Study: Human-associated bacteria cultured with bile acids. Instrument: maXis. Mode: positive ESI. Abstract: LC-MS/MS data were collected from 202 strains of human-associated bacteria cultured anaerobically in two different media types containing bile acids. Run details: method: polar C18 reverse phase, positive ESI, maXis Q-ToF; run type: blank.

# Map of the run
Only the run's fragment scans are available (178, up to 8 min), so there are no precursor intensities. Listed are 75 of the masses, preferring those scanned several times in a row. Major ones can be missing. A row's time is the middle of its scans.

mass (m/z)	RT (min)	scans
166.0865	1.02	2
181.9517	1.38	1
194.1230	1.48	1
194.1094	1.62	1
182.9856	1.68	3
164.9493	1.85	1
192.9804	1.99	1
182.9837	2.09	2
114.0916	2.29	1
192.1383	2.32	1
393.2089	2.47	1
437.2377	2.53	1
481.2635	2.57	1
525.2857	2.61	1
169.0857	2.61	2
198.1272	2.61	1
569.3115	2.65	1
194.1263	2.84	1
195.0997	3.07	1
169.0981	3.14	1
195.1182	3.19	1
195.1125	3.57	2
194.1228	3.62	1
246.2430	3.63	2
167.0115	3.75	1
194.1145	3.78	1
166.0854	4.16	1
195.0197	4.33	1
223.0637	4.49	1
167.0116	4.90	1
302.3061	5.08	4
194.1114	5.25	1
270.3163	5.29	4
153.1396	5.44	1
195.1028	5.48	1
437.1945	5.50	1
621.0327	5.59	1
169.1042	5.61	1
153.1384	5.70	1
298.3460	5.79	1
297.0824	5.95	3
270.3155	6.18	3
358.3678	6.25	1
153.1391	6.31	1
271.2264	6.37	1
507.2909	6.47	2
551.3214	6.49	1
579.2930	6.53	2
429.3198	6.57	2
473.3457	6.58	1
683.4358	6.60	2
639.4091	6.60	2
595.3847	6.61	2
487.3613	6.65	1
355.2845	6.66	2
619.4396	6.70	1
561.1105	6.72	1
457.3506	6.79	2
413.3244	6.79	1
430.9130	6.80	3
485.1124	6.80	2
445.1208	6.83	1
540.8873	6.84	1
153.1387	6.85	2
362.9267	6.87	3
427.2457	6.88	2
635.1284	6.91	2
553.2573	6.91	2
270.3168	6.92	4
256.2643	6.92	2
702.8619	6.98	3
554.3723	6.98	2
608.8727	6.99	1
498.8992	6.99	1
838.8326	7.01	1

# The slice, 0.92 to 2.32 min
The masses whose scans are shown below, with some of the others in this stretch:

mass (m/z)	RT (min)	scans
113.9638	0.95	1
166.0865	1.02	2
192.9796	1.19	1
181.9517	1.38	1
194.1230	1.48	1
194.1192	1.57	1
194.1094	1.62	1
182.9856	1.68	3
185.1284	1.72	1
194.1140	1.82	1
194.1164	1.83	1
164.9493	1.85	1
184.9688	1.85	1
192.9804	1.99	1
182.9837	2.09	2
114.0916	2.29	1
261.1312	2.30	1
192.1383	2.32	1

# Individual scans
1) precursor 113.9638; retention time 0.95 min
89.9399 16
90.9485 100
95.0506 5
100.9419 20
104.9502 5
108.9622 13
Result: Reads as iron adduct ion (FeC2H4NO+).

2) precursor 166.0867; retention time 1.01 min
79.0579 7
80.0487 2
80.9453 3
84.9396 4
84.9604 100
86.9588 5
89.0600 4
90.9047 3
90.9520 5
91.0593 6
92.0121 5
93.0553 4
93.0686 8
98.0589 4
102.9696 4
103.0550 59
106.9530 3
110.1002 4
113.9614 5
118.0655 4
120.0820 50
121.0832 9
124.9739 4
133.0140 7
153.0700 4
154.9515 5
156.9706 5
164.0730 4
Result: Mass differences fit CH2O2 to 120.0820. Composition C9H12NO2+; not identified further. A better scan would help confirm this.

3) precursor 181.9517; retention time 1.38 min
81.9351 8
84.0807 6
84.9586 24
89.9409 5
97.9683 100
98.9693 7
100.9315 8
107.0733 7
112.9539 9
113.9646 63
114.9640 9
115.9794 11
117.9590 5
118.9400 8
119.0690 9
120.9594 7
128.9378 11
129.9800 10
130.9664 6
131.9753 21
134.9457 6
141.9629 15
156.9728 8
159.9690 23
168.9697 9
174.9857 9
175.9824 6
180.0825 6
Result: Likely inorganic or metal-containing ion. A better scan would help confirm this.

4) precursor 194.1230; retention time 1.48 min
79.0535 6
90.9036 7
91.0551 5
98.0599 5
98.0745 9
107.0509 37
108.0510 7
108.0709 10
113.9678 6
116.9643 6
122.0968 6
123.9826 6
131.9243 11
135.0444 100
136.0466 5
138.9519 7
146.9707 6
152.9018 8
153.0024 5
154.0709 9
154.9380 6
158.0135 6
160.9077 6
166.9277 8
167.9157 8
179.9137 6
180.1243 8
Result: No formula scored well. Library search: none.

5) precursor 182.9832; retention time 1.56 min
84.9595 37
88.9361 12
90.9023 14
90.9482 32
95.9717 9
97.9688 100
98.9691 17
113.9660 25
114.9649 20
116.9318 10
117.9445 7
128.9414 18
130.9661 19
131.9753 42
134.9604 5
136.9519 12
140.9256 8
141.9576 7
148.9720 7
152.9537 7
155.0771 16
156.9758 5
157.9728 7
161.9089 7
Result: Likely inorganic or metal-containing ion.

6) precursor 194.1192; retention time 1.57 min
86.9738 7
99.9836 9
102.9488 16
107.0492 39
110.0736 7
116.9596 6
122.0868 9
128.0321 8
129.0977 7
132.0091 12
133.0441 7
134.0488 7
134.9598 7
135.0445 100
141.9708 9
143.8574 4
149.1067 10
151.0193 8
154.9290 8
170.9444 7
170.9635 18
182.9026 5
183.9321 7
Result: Mass differences fit C3H9N to 135.0445. No formula scored well. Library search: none.

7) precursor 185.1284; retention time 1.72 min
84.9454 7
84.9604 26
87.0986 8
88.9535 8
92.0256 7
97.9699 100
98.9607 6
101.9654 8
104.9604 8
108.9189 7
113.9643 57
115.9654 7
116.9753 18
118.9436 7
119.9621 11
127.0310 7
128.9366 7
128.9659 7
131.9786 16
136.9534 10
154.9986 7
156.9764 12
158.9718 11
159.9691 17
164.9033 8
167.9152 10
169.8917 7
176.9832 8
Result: Ion formula probably C9H17N2O2+. Much of the strong signal is not assigned to this ion.

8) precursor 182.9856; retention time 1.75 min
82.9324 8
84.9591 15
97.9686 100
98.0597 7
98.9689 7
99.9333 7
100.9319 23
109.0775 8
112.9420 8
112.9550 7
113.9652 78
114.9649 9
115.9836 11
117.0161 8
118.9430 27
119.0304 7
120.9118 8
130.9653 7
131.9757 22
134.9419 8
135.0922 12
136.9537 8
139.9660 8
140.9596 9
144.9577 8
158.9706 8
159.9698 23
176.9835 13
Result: Likely inorganic or metal-containing ion.

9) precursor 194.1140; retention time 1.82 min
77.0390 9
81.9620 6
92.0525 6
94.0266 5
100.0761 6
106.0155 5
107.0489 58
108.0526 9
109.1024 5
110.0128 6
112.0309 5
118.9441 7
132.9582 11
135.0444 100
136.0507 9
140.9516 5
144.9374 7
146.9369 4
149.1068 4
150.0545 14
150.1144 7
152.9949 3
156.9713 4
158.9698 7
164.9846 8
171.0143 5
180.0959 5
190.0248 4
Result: Fragments with one fitting formula: 100.0761 C5H10NO+. No formula scored well. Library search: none.

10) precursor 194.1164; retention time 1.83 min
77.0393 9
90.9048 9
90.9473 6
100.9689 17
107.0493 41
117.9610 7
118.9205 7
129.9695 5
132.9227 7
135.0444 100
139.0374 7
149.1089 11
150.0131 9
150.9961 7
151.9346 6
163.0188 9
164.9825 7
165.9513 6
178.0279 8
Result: Ion formula probably C11H16NO2+. A better scan would help confirm this.

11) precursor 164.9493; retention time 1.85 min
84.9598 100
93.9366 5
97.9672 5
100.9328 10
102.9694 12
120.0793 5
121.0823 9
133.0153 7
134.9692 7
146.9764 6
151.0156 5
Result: Likely inorganic or metal-containing ion.

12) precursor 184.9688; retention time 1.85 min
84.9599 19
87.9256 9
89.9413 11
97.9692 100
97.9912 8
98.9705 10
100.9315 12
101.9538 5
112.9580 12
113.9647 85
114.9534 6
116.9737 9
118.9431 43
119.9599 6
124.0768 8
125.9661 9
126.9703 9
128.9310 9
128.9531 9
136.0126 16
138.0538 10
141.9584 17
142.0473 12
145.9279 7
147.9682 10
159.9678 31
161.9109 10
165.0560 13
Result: Likely inorganic or metal-containing ion.

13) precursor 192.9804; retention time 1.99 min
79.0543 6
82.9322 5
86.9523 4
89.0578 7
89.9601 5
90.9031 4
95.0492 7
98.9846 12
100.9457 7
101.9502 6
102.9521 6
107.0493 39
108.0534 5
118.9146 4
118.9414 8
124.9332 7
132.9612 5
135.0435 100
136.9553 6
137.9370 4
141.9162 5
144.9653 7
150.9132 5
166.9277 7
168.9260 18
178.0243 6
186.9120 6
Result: Likely inorganic or metal-containing ion.

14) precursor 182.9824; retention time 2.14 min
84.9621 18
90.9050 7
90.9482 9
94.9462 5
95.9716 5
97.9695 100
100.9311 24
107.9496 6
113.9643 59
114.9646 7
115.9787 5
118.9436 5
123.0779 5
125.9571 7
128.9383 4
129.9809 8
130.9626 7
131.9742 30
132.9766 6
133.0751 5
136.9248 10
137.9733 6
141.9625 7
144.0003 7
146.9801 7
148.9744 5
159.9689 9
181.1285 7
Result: Likely inorganic or metal-containing ion.

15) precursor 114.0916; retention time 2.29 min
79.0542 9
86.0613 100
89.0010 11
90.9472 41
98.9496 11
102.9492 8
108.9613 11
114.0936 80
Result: Mass differences fit C2H4 to 86.0613. No formula scored well. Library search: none.

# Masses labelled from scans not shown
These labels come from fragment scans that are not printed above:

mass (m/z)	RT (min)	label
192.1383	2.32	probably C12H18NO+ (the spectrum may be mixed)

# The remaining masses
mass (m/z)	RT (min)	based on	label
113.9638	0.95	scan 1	probably an iron adduct ion
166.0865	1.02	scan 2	probably C9H12NO2+
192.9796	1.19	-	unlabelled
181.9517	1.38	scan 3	probably an inorganic or metal-containing ion
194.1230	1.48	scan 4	unlabelled
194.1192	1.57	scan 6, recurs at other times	unlabelled (perhaps background, or a peak's tail)
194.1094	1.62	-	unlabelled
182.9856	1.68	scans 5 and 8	probably an inorganic or metal-containing ion
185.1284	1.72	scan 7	tentatively C9H17N2O2+ (the spectrum may be mixed)
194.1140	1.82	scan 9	unlabelled
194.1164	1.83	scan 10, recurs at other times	tentatively C11H16NO2+ (perhaps background, or a peak's tail)
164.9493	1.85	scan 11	probably an inorganic or metal-containing ion
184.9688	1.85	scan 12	probably an inorganic or metal-containing ion
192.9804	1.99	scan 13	probably an inorganic or metal-containing ion
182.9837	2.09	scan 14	probably an inorganic or metal-containing ion
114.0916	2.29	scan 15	unlabelled
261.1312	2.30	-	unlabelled